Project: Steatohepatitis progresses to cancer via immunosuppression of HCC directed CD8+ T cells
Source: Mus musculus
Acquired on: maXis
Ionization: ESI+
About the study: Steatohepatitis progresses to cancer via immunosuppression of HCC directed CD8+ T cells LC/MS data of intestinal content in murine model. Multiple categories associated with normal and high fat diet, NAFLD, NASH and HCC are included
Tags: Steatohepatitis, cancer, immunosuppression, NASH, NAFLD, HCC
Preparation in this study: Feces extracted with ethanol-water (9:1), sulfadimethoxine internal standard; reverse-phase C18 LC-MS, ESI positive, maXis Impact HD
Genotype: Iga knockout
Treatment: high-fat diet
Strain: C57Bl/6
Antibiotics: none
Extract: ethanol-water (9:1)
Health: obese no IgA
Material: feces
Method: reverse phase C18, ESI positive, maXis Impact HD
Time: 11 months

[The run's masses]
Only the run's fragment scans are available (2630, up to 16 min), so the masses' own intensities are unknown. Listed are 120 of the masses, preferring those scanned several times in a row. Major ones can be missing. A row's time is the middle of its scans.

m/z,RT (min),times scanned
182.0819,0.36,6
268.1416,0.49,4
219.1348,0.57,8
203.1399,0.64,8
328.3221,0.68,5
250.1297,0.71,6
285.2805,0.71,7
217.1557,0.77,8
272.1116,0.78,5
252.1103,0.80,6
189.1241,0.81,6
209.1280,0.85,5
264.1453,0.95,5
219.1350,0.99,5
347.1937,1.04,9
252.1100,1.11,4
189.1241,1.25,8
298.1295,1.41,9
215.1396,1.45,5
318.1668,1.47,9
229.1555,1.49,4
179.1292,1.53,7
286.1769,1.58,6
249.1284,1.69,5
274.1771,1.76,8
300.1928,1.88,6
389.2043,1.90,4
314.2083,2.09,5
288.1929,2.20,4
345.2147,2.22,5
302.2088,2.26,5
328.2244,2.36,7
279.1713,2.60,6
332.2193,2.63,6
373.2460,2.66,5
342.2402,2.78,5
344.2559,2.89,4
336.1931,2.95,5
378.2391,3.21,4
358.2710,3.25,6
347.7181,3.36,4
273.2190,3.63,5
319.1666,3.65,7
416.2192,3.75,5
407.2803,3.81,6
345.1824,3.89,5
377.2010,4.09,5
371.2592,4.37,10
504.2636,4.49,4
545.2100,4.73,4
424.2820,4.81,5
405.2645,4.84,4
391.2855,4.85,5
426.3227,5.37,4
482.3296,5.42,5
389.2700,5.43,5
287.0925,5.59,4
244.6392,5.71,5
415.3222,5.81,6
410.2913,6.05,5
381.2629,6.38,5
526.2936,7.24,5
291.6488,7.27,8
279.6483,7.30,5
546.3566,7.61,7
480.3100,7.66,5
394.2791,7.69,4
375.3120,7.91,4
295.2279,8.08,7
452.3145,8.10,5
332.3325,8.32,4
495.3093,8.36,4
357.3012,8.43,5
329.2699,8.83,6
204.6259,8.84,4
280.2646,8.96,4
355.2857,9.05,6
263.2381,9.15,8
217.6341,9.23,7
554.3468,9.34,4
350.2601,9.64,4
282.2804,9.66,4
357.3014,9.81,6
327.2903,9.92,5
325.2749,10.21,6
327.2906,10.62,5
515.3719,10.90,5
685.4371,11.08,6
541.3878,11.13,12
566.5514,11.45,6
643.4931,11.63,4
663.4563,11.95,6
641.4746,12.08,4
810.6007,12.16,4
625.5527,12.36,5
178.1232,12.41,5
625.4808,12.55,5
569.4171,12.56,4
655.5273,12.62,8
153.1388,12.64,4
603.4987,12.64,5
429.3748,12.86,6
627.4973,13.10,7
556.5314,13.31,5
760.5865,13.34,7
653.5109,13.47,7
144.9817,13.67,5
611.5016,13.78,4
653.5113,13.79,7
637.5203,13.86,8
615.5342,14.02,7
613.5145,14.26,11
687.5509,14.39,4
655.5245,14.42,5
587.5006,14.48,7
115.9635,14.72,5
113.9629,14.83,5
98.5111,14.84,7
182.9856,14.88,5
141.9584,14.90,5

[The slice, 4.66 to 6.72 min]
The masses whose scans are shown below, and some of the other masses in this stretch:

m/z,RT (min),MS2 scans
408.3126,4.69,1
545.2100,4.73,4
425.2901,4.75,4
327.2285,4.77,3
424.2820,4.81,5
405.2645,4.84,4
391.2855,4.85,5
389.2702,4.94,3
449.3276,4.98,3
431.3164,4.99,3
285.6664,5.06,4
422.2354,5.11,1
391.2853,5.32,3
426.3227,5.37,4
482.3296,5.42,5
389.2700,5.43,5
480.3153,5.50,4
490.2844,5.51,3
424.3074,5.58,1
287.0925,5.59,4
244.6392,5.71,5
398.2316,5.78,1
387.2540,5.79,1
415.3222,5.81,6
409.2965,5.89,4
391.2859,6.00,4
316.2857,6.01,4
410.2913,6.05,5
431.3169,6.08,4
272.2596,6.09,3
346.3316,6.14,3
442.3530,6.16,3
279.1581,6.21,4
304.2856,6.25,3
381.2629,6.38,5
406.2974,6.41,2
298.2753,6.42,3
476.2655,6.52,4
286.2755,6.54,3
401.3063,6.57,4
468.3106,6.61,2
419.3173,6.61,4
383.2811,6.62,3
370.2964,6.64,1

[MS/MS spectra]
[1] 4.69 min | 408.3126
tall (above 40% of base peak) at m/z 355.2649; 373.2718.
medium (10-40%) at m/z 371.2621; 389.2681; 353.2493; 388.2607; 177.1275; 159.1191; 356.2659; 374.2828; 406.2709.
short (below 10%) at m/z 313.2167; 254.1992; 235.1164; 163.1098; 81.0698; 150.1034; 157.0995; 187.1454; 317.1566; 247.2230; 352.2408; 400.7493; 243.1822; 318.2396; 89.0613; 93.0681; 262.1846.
Composition C24H42NO4+; not identified further.
Fragment ions:
81.0698 C6H9+
177.1275 C12H17O+
313.2167 C21H29O2+
355.2649 C24H35O2+ (loss of 2 H2O + NH3)
373.2718 C24H37O3+ (loss of H2O + NH3)
374.2828 C24H38O3+•
Ranked candidates for C24H38O4 [M+NH4]+:
3a,7k-chenodeoxy-cholic-acid, CC(CCC(=O)O)C1CCC2C3C(=O)CC4CC(O)CCC4(C)C3CCC12C (0.26)
7alpha-hydroxy-3-oxo-5beta-cholan-24-oate, CC(CCC(=O)O)C1CCC2C3C(O)CC4CC(=O)CCC4(C)C3CCC12C (0.14)
CC(CCC(=O)O)C1CCC2C3CC(=O)C4CC(O)CCC4(C)C3CCC12C (0.04)
12-Ketolithocholic acid, CC(CCC(=O)O)C1CCC2C3CCC4CC(O)CCC4(C)C3CC(=O)C12C (0.04)
12alpha-hydroxy-3-oxo-5beta-cholan-24-oate, CC(CCC(=O)O)C1CCC2C3CCC4CC(=O)CCC4(C)C3CC(O)C12C (0.03)
not listed (0.49)

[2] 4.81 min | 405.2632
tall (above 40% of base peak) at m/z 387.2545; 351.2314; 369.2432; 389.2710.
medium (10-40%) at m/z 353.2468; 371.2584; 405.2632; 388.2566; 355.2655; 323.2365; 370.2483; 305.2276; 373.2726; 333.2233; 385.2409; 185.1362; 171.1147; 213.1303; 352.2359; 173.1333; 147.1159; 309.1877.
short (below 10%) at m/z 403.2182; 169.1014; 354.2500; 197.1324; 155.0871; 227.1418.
Composition C24H37O5+; not identified further. Likely class: Steroids and steroid derivatives.
Fragment ions:
147.1159 C11H15+
169.1014 C13H13+
173.1333 C13H17+
197.1324 C15H17+
227.1418 C16H19O+
305.2276 C23H29+
323.2365 C23H31O+
351.2314 C24H31O2+ (loss of 3 H2O)
369.2432 C24H33O3+ (loss of 2 H2O)
387.2545 C24H35O4+ (loss of H2O)
405.2632 C24H37O5+ precursor

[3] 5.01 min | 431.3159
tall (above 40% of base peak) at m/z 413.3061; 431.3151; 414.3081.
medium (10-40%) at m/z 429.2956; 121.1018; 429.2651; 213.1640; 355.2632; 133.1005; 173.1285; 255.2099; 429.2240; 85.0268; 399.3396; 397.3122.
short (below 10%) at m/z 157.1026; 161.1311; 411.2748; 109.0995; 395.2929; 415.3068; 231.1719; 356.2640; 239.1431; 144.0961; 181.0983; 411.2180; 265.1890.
Composition C27H43O4+; not identified further.
Fragment ions:
121.1018 C9H13+
133.1005 C10H13+
213.1640 C16H21+
255.2099 C19H27+
355.2632 C24H35O2+ (loss of C3H8O2)
395.2929 C27H39O2+ (loss of 2 H2O)
413.3061 C27H41O3+ (loss of H2O)
431.3151 C27H43O4+ precursor

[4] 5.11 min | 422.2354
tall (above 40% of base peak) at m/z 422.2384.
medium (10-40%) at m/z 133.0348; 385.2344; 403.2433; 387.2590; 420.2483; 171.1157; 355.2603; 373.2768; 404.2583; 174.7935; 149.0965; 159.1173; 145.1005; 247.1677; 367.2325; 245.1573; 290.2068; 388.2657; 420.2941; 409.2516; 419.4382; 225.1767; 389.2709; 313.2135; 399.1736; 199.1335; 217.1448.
Fragments with one fitting formula: 159.1173 C12H15+, 149.0965 C10H13O+, 145.1005 C11H13+. No confident formula. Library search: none.

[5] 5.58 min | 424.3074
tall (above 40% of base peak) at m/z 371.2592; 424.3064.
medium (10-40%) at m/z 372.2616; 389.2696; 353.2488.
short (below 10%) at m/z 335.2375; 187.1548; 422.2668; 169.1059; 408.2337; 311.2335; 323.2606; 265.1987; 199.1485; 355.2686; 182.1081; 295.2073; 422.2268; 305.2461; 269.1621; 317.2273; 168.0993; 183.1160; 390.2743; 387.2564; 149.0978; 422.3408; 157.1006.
Composition C24H42NO5+; not identified further. Likely class: Steroids and steroid derivatives.
Fragment ions:
199.1485 C15H19+
305.2461 C20H33O2+
335.2375 C24H31O+
353.2488 C24H33O2+
371.2592 C24H35O3+ (loss of 2 H2O + NH3)
389.2696 C24H37O4+ (loss of H2O + NH3)
424.3064 C24H42NO5+ precursor
Ranked candidates for C24H38O5 [M+NH4]+:
3-alpha-7-beta-12-keto, CC(CCC(=O)O)C1CCC2C3C(O)CC4CC(O)CCC4(C)C3CC(=O)C12C (0.26)
7-Ketodeoxycholic acid, CC(CCC(=O)O)C1CCC2C3C(=O)CC4CC(O)CCC4(C)C3CC(O)C12C (0.13)
3alpha,9alpha-Dihydroxy-11-oxo-5beta-cholan-24-oic Acid, CC(CCC(=O)O)C1CCC2C3CCC4CC(O)CCC4(C)C3(O)C(=O)CC12C (0.05)
3-Dehydrocholic acid, CC(CCC(=O)O)C1CCC2C3C(O)CC4CC(=O)CCC4(C)C3CC(O)C12C (0.03)
not listed (0.53)

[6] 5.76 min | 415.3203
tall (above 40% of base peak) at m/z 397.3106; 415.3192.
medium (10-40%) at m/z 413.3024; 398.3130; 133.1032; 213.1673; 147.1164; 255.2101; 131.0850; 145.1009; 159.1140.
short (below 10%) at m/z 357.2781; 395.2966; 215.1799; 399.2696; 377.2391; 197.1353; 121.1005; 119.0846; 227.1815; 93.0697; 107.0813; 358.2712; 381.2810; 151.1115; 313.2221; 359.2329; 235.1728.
Composition C27H43O3+; not identified further.
Fragment ions:
93.0697 C7H9+
119.0846 C9H11+
121.1005 C9H13+
131.0850 C10H11+
145.1009 C11H13+
147.1164 C11H15+
151.1115 C10H15O+
215.1799 C16H23+
255.2101 C19H27+
357.2781 C24H37O2+ (loss of C3H6O)
397.3106 C27H41O2+ (loss of H2O)
415.3192 C27H43O3+ precursor

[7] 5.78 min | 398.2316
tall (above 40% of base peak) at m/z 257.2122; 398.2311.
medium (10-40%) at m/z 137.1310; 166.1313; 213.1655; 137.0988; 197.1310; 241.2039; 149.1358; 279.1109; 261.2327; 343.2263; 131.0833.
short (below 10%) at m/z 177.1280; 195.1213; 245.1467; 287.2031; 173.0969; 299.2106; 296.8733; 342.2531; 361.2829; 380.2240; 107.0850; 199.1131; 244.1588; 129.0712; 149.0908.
[M+H]+ of LPE 12:0, C17H36NO7P (rule-based lipid annotation).
Fragment ions:
107.0850 C8H11+
173.0969 C12H13O+
177.1280 C12H17O+
257.2122 C15H29O3+
398.2311 C17H37NO7P+ precursor

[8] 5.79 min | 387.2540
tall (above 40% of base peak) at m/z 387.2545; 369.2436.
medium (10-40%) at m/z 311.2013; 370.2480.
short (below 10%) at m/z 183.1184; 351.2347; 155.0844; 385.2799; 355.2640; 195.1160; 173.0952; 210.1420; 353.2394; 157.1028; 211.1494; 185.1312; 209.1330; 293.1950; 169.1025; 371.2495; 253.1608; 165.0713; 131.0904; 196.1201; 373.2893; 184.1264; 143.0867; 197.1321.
Composition C24H35O4+; not identified further.
Fragment ions:
155.0844 C12H11+
173.0952 C12H13O+
185.1312 C14H17+
195.1160 C15H15+
209.1330 C16H17+
311.2013 C21H27O2+ (loss of C3H8O2)
369.2436 C24H33O3+ (loss of H2O)
387.2545 C24H35O4+ precursor
Ranked candidates:
12alpha-hydroxy-3-oxochola-4,6-dien-24-oate, CC(CCC(=O)O)C1CCC2C3C=CC4=CC(=O)CCC4(C)C3CC(O)C12C as [M+H]+ (0.30)
7alpha,12alpha-dihydroxy-3-oxochol-4-en-24-oate, CC(CCC(=O)O)C1CCC2C3C(O)CC4=CC(=O)CCC4(C)C3CC(O)C12C as [M+H-H2O]+ (0.05)
not listed (0.65)

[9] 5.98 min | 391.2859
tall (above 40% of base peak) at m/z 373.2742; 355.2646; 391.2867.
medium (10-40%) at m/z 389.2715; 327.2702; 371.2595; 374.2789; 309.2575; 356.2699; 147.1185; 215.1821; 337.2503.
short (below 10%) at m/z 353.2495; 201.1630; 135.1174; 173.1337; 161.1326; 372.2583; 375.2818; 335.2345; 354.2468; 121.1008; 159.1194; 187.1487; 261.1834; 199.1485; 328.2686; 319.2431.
Composition C24H39O4+; not identified further.
Fragment ions:
121.1008 C9H13+
135.1174 C10H15+
161.1326 C12H17+
187.1487 C14H19+
199.1485 C15H19+
201.1630 C15H21+
261.1834 C17H25O2+
309.2575 C23H33+
319.2431 C24H31+
337.2503 C24H33O+ (loss of 3 H2O)
355.2646 C24H35O2+ (loss of 2 H2O)
373.2742 C24H37O3+ (loss of H2O)
391.2867 C24H39O4+ precursor

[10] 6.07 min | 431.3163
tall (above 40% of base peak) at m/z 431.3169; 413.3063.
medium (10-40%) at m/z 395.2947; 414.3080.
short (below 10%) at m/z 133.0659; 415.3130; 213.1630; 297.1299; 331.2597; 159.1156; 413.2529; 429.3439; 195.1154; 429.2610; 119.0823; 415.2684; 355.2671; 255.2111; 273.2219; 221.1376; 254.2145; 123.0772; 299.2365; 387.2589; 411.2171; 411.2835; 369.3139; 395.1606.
Composition C27H43O4+; not identified further.
Fragment ions:
159.1156 C12H15+
195.1154 C15H15+
213.1630 C16H21+
255.2111 C19H27+
273.2219 C19H29O+
299.2365 C21H31O+
369.3139 C26H41O+ (loss of CH2O3)
395.2947 C27H39O2+ (loss of 2 H2O)
413.3063 C27H41O3+ (loss of H2O)
431.3169 C27H43O4+ precursor

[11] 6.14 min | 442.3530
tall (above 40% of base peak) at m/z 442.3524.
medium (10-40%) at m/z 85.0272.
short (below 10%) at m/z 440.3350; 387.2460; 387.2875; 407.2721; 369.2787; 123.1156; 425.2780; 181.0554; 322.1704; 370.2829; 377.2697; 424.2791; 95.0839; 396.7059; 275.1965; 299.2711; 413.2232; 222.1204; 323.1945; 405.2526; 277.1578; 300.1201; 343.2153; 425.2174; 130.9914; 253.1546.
[M+H]+ of CAR 18:1;O, C25H47NO5 (rule-based lipid annotation).
Fragment ions:
299.2711 C22H35+
442.3524 C25H48NO5+ precursor

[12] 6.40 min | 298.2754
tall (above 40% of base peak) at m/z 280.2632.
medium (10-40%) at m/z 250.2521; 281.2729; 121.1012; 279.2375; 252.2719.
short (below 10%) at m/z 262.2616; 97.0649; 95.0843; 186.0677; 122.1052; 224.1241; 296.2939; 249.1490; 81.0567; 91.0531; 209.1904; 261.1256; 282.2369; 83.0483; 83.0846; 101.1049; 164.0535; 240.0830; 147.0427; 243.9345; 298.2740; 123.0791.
Composition C18H36NO2+; not identified further.
Fragment ions:
83.0483 C5H7O+
83.0846 C6H11+
97.0649 C6H9O+
121.1012 C9H13+
209.1904 C14H25O+ (loss of C4H11NO)
250.2521 C17H32N+ (loss of CH4O2)
280.2632 C18H34NO+ (loss of H2O)
298.2740 C18H36NO2+ precursor

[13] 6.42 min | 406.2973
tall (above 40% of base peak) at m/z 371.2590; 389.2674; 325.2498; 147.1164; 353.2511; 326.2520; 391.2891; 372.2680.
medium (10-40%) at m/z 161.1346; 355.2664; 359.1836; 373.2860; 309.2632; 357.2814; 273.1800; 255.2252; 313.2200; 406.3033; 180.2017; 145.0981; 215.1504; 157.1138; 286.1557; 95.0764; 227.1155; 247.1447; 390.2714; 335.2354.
Composition C24H40NO4+; not identified further.

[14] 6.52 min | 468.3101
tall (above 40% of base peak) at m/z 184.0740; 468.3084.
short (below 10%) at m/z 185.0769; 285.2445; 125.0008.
Composition C22H47NO7P+; not identified further. Likely class: Glycerophospholipids.
Fragment ions:
184.0740 C5H15NO4P+
468.3084 C22H47NO7P+ precursor

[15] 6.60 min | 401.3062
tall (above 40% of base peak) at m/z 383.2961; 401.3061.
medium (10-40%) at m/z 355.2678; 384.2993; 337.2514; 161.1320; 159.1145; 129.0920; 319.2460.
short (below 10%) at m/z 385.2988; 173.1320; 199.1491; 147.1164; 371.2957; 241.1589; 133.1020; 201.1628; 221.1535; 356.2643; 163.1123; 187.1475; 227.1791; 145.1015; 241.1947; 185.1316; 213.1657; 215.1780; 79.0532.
Composition C26H41O3+; not identified further. Likely class: Steroids and steroid derivatives.
Fragment ions:
79.0532 C6H7+
133.1020 C10H13+
145.1015 C11H13+
147.1164 C11H15+
161.1320 C12H17+
163.1123 C11H15O+
173.1320 C13H17+
185.1316 C14H17+
187.1475 C14H19+
199.1491 C15H19+
201.1628 C15H21+
215.1780 C16H23+
221.1535 C14H21O2+
227.1791 C17H23+
241.1589 C17H21O+
241.1947 C18H25+
337.2514 C24H33O+
371.2957 C25H39O2+ (loss of CH2O)
383.2961 C26H39O2+ (loss of H2O)
401.3061 C26H41O3+ precursor

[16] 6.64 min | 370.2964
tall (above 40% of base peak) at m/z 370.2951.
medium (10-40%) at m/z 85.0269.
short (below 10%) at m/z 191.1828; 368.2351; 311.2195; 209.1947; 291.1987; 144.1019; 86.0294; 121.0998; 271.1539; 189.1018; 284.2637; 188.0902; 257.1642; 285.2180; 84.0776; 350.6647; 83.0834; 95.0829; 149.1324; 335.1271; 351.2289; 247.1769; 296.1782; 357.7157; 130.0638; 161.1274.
Lipid: CAR 14:1 (C21H39NO4, [M+H]+).
Fragment ions:
144.1019 C7H14NO2+
149.1324 C11H17+
311.2195 C18H31O4+ (loss of C3H9N)
370.2951 C21H40NO4+ precursor

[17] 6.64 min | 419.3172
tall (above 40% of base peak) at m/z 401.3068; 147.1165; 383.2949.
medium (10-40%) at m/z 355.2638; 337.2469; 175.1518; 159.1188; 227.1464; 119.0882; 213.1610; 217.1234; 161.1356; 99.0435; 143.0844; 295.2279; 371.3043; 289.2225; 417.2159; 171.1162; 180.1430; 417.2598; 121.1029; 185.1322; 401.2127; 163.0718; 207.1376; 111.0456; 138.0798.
Composition C26H43O4+; not identified further.
Fragment ions:
99.0435 C5H7O2+
143.0844 C11H11+
147.1165 C11H15+
171.1162 C13H15+
185.1322 C14H17+
207.1376 C13H19O2+
217.1234 C14H17O2+
295.2279 C18H31O3+
355.2638 C24H35O2+
383.2949 C26H39O2+ (loss of 2 H2O)
401.3068 C26H41O3+ (loss of H2O)
Ranked candidates for C26H42O4 [M+H]+:
CCC1C(=O)C2C3CCC(C(C)CCC(=O)O)C3(C)CCC2C2(C)CCC(O)CC12 (0.17)
CC(=O)C1CC(O)CC2CCC3C4CCC(C(C)CCC(=O)O)C4(C)CCC3C21C (0.07)
CCOC(=O)CCC(C)C1CCC2C3CCC4CC(=O)CCC4(C)C3CC(O)C12C (in silico) (0.06)
not listed (0.70)

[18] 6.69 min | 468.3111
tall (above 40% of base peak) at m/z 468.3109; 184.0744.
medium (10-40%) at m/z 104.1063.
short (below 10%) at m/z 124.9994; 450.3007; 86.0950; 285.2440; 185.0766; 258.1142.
lysophosphatidylcholine; LPC 14:0; C22H46NO7P; [M+H]+. Branching and the place of the chain on the backbone are not determined.
Fragment ions:
104.1063 C5H14NO+
124.9994 C2H6O4P+
468.3109 C22H47NO7P+ precursor

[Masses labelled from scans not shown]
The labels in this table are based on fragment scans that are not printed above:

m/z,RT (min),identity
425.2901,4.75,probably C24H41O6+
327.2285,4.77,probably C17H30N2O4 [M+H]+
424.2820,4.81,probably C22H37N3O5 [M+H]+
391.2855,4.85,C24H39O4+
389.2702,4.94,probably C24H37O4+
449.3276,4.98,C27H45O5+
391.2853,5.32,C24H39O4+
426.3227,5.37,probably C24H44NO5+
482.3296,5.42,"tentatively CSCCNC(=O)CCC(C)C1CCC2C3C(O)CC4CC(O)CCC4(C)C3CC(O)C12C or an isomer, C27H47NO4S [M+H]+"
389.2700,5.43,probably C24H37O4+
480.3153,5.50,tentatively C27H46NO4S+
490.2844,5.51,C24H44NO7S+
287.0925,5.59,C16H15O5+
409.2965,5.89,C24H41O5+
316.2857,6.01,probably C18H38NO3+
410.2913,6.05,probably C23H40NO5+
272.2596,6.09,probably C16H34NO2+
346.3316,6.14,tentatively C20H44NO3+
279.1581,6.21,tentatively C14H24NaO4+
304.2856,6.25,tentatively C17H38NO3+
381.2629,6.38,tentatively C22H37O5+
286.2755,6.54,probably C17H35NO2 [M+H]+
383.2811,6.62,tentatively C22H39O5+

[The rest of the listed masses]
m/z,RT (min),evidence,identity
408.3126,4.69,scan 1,C24H42NO4+
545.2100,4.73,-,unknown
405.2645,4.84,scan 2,C24H37O5+
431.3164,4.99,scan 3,C27H43O4+
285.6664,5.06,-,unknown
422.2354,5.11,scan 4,unknown
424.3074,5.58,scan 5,C24H42NO5+
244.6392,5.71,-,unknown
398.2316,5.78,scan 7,"LPE 12:0, C17H36NO7P [M+H]+"
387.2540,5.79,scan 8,C24H35O4+
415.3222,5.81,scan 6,C27H43O3+
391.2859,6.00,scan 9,C24H39O4+
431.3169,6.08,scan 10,C27H43O4+
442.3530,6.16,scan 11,"CAR 18:1;O, C25H47NO5 [M+H]+"
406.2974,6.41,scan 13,probably C24H40NO4+
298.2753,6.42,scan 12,C18H36NO2+
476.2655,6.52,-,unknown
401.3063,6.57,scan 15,C26H41O3+
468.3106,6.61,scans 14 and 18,"LPC 14:0, C22H46NO7P [M+H]+"
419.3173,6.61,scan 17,C26H43O4+
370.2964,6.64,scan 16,"CAR 14:1, C21H39NO4 [M+H]+"